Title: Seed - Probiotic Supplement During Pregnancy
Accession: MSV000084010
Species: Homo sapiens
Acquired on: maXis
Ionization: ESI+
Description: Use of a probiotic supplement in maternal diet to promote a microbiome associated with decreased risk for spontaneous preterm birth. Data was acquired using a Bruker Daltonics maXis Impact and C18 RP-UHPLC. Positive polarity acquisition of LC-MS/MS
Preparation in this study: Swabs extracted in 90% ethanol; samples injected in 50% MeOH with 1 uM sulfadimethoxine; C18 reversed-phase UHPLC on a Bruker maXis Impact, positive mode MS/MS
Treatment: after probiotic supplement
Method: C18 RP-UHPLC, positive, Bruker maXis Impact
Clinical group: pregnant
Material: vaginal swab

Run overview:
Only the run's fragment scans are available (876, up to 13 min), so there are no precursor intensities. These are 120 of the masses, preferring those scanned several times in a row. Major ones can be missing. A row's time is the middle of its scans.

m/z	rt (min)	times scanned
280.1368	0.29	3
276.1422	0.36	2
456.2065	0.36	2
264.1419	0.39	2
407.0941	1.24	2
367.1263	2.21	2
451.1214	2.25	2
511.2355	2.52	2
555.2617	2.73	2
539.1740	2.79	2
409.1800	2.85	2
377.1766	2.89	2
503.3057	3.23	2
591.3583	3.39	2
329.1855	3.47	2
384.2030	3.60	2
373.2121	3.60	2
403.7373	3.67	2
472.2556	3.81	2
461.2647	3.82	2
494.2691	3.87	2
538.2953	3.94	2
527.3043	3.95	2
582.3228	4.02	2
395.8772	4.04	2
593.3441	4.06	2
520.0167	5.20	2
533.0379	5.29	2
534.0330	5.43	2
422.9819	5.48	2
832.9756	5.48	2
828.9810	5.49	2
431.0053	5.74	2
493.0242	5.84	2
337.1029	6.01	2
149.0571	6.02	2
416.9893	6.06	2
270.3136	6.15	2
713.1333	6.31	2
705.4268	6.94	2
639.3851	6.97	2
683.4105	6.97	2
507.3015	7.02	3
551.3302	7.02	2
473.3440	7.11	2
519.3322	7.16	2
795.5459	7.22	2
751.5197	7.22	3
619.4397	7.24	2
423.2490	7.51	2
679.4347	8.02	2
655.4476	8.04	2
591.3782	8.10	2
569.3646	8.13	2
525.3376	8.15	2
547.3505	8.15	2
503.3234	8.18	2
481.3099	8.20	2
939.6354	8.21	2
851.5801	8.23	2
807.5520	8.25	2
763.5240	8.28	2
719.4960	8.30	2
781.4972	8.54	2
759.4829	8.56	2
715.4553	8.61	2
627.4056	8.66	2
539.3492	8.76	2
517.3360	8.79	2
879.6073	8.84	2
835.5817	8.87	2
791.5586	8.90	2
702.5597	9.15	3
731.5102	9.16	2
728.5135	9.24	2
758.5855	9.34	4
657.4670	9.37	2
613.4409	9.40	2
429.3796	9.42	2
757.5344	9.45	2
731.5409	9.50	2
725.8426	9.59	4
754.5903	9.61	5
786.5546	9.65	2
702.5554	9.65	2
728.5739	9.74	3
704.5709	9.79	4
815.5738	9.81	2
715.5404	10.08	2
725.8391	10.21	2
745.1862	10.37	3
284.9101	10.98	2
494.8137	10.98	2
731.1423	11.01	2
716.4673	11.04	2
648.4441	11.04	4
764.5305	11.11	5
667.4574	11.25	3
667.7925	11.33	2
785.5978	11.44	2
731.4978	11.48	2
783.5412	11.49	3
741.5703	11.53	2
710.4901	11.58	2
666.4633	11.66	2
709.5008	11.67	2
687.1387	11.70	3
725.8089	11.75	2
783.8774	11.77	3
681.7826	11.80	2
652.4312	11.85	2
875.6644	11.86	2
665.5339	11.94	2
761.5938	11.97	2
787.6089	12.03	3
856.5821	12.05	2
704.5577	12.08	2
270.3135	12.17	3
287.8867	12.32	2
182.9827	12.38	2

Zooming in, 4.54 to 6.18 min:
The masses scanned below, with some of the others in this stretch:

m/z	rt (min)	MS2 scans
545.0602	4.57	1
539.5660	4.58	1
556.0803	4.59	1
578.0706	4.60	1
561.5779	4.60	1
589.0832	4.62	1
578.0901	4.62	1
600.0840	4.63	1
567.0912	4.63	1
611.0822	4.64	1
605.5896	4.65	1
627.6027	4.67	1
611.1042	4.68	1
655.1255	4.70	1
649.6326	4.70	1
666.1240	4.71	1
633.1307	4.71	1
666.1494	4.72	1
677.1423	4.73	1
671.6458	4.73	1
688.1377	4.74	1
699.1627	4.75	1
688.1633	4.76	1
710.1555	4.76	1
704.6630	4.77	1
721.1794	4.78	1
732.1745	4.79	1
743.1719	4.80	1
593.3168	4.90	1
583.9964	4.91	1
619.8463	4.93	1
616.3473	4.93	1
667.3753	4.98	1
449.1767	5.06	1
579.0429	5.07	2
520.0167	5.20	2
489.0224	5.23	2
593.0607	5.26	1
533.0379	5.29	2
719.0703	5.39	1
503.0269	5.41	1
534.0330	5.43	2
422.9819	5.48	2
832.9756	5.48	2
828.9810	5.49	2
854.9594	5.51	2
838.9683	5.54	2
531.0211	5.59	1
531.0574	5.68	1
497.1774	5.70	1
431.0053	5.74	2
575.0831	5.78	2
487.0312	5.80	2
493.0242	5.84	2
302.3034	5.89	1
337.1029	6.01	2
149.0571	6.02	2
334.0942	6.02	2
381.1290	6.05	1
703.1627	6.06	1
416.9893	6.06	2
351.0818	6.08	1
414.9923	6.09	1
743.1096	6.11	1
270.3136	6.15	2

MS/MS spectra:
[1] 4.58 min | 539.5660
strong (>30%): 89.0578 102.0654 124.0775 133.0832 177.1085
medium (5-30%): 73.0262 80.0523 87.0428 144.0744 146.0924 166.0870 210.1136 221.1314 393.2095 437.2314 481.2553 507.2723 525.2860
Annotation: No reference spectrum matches. Formula: undetermined. Low-mass fragments fit 124.0775 C7H10NO+, 87.0428 C4H7O2+.

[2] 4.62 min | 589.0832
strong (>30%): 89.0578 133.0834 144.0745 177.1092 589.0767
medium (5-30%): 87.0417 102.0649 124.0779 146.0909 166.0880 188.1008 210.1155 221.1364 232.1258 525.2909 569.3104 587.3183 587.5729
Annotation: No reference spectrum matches. Formula: undetermined. Low-mass fragments fit 146.0909 C5H12N3O2+.

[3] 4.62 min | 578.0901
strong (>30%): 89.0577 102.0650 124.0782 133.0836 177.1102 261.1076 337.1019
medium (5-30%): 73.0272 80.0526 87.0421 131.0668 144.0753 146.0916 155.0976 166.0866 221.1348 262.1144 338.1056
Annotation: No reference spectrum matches. Formula: undetermined. Low-mass fragments fit 144.0753 C5H10N3O2+, 73.0272 C3H5O2+.

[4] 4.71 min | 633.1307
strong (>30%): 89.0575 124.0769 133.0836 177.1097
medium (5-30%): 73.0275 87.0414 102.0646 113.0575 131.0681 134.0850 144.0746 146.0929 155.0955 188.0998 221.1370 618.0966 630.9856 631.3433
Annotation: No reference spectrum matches. Formula candidates: C20H26N8O14P+, score 0.12. Low-mass fragments fit 102.0646 C3H8N3O+, 73.0275 C3H5O2+.

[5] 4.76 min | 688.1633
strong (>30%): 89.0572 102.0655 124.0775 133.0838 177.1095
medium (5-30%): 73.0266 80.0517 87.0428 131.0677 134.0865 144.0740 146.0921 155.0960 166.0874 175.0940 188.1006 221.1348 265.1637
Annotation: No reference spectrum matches. Formula: undetermined. Low-mass fragments fit 124.0775 C7H10NO+, 87.0428 C4H7O2+, 73.0266 C3H5O2+.

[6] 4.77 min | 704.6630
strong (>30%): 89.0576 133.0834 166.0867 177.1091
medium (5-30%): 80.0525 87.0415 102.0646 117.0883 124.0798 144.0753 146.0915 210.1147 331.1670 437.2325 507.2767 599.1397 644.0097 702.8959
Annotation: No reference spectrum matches. Formula: undetermined. Low-mass fragments fit 144.0753 C5H10N3O2+, 102.0646 C3H8N3O+.

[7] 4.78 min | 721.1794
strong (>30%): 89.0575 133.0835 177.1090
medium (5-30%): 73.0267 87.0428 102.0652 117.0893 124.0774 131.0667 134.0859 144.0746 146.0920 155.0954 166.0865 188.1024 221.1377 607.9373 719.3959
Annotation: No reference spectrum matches. Formula: undetermined. Low-mass fragments fit 87.0428 C4H7O2+, 73.0267 C3H5O2+.

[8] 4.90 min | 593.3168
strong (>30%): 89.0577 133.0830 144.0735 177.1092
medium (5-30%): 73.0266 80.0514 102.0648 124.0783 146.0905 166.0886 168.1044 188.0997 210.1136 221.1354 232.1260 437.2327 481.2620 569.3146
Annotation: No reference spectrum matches. Formula: undetermined. Low-mass fragments fit 102.0648 C3H8N3O+, 80.0514 C5H6N+.

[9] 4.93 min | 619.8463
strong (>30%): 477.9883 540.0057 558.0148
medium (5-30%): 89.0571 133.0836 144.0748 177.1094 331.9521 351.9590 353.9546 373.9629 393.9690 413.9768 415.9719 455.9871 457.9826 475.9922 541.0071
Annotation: Likely inorganic or metal-containing ion.

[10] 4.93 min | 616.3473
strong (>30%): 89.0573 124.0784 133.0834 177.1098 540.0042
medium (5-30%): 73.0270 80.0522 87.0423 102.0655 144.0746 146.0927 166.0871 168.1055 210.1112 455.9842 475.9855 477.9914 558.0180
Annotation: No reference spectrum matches. Formula: undetermined. Low-mass fragments fit 87.0423 C4H7O2+, 73.0270 C3H5O2+.

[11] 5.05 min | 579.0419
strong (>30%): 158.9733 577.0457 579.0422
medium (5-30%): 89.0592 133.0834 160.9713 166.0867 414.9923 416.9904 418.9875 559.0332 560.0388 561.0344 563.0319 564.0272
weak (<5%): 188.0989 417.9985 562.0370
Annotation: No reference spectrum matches. Formula: undetermined. Neutral losses: H2O to 561.0344, HF to 559.0332, C6H10O5 to 416.9904. Low-mass fragments fit 89.0592 C4H9O2+.

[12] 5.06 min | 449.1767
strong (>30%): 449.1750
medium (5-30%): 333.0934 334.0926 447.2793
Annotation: Ion formula probably C21H30NaO9+. This scan alone may not settle the call.
Fragment ions:
- 333.0934: C15H18NaO7+
- 449.1750: precursor

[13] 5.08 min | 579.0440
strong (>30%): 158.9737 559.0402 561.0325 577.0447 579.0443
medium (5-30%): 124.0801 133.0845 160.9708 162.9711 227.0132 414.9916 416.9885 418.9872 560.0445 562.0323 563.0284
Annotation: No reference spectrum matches. Formula: undetermined. Neutral losses: H2O to 561.0325, HF to 559.0402, C6H10O5 to 416.9885.

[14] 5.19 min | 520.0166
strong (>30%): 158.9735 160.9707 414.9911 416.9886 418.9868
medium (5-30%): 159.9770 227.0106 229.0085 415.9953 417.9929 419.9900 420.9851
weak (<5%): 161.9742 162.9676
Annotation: Likely inorganic or metal-containing ion.

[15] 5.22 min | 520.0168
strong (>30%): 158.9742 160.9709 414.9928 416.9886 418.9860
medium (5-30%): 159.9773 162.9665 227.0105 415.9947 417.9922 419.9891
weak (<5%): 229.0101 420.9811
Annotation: Likely inorganic or metal-containing ion.

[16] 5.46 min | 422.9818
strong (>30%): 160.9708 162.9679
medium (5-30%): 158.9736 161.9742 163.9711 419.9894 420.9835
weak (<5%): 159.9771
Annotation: Likely inorganic or metal-containing ion.

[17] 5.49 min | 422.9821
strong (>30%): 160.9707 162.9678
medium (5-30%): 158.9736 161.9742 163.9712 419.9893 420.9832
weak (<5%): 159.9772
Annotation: Likely inorganic or metal-containing ion.

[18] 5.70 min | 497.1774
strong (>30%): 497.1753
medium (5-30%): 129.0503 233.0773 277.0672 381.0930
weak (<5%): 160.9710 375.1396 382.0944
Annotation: Ion C25H30NaO9+, likely [M+Na]+ of C25H30O9; structure open. Likely class: Benzene and substituted derivatives.
Fragment ions:
- 233.0773: C11H14NaO4+
- 277.0672: C12H14NaO6+
- 375.1396: C18H24NaO7+
- 381.0930: C19H18NaO7+
- 497.1753: precursor

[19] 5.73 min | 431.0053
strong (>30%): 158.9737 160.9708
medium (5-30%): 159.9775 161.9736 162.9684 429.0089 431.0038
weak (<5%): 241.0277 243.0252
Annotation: Likely inorganic or metal-containing ion.

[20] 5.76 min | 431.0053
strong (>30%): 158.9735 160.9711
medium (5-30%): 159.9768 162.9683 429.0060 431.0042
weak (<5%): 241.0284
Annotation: Likely inorganic or metal-containing ion.

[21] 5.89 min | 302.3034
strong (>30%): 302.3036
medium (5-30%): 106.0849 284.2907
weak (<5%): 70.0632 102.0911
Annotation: Ion formula probably C18H40NO2+.

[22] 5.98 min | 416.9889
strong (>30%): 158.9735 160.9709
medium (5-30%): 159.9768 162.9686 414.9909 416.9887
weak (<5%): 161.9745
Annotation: Likely inorganic or metal-containing ion.

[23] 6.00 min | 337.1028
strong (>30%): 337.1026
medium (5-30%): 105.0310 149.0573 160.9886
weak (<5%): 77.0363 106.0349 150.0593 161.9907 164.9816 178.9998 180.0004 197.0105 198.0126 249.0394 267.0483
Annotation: Likely Diethylene glycol dibenzoate, O=C(OCCOCCOC(=O)c1ccccc1)c1ccccc1 (C18H18O5, [M+Na]+). Likely class: Benzene and substituted derivatives.
Fragment ions:
- 105.0310: C5H6NaO+
- 149.0573: C7H10NaO2+
- 337.1026: precursor
Candidates for C18H18O5 [M+Na]+, with the chance of each:
- Diethylene glycol dibenzoate, O=C(OCCOCCOC(=O)c1ccccc1)c1ccccc1 (85%)
- other (15%)

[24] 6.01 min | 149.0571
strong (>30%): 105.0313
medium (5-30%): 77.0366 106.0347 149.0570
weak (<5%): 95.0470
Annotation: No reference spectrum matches. Formula candidates: C4H9N2O4+, score 0.11.

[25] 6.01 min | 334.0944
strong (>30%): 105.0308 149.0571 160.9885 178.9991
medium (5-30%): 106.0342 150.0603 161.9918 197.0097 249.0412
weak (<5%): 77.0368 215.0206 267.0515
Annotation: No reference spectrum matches. Formula candidates: C11H21NNaO7S+, score 0.13.

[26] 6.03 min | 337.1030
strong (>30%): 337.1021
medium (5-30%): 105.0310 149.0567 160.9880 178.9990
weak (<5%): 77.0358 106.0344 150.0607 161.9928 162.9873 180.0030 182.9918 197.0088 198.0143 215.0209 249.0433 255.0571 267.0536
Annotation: Likely Diethylene glycol dibenzoate, O=C(OCCOCCOC(=O)c1ccccc1)c1ccccc1 (C18H18O5, [M+Na]+). Another ion of the same compound would help confirm this.
Fragment ions:
- 105.0310: C5H6NaO+
- 149.0567: C7H10NaO2+
- 337.1021: precursor

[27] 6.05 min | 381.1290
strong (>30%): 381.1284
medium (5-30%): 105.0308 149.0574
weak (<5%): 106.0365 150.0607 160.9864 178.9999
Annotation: [M+Na]+ of C20H22O6: Triethylene glycol dibenzoate, O=C(OCCOCCOCCOC(=O)c1ccccc1)c1ccccc1. Likely class: Benzene and substituted derivatives.
Fragment ions:
- 105.0308: C5H6NaO+
- 149.0574: C7H10NaO2+
- 381.1284: precursor
Candidates for C20H22O6 [M+Na]+, with the chance of each:
- Triethylene glycol dibenzoate, O=C(OCCOCCOCCOC(=O)c1ccccc1)c1ccccc1 (91%)
- other (9%)

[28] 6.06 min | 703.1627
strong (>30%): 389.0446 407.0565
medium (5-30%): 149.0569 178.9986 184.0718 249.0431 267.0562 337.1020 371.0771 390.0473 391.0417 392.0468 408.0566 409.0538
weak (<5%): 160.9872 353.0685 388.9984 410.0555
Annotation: Precursor ion composition C28H32FN2O18+; no structure assigned.
Fragment ions:
- 149.0569: C4H9N2O4+
- 160.9872: C5H2FO5+

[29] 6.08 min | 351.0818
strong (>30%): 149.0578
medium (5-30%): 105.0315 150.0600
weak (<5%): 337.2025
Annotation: Ion C18H16NaO6+, likely [M+Na]+ of C18H16O6; structure open. Likely class: Benzene and substituted derivatives. This scan alone may not settle the call.
Fragment ions:
- 105.0315: C5H6NaO+
- 149.0578: C7H10NaO2+

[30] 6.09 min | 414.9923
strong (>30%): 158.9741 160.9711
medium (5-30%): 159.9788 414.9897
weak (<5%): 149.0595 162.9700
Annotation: Composition C18H15Cl4N2O+; not identified further. Some main peaks are unassigned, so the spectrum may be mixed.

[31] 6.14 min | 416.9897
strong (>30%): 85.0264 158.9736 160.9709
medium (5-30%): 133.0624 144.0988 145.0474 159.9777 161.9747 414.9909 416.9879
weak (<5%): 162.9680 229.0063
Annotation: Likely inorganic or metal-containing ion.

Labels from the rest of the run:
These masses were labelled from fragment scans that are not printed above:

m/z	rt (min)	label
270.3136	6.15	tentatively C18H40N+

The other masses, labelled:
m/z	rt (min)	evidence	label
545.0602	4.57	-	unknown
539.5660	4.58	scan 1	unknown
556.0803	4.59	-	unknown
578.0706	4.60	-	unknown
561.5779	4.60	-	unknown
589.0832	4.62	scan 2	unknown
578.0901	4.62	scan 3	unknown
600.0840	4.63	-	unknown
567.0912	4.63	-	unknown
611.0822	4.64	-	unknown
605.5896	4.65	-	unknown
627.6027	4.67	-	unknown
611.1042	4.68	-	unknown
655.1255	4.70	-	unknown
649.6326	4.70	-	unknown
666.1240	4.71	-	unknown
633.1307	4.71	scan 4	unknown
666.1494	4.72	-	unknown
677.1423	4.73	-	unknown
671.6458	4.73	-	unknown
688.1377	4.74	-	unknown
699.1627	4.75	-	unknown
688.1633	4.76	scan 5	unknown
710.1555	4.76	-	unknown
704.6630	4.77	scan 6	unknown
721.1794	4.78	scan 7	unknown
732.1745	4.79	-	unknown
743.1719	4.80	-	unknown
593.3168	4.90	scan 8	unknown
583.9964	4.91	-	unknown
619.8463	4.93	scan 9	probably an inorganic or metal-containing ion
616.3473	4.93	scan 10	unknown
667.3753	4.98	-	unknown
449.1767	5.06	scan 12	tentatively C21H30NaO9+
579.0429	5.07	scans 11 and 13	unknown
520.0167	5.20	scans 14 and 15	probably an inorganic or metal-containing ion
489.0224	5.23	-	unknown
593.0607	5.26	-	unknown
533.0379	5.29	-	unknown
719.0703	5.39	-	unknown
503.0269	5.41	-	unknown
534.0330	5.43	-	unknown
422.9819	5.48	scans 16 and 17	probably an inorganic or metal-containing ion
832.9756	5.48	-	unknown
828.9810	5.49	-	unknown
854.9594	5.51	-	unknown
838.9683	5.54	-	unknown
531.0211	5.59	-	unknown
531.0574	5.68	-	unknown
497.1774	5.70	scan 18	probably C25H30O9 [M+Na]+
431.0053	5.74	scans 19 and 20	probably an inorganic or metal-containing ion
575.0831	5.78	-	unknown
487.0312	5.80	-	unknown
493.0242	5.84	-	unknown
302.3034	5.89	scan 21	tentatively C18H40NO2+
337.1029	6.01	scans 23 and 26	likely Diethylene glycol dibenzoate, C18H18O5 [M+Na]+, usually a lab contaminant
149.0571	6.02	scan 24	unknown
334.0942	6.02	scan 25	unknown
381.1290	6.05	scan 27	Triethylene glycol dibenzoate, C20H22O6 [M+Na]+, usually a lab contaminant
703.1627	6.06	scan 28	C28H32FN2O18+
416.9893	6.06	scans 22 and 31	probably an inorganic or metal-containing ion
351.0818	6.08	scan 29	probably C18H16O6 [M+Na]+
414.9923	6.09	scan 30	probably C18H15Cl4N2O+ (the spectrum may be mixed)
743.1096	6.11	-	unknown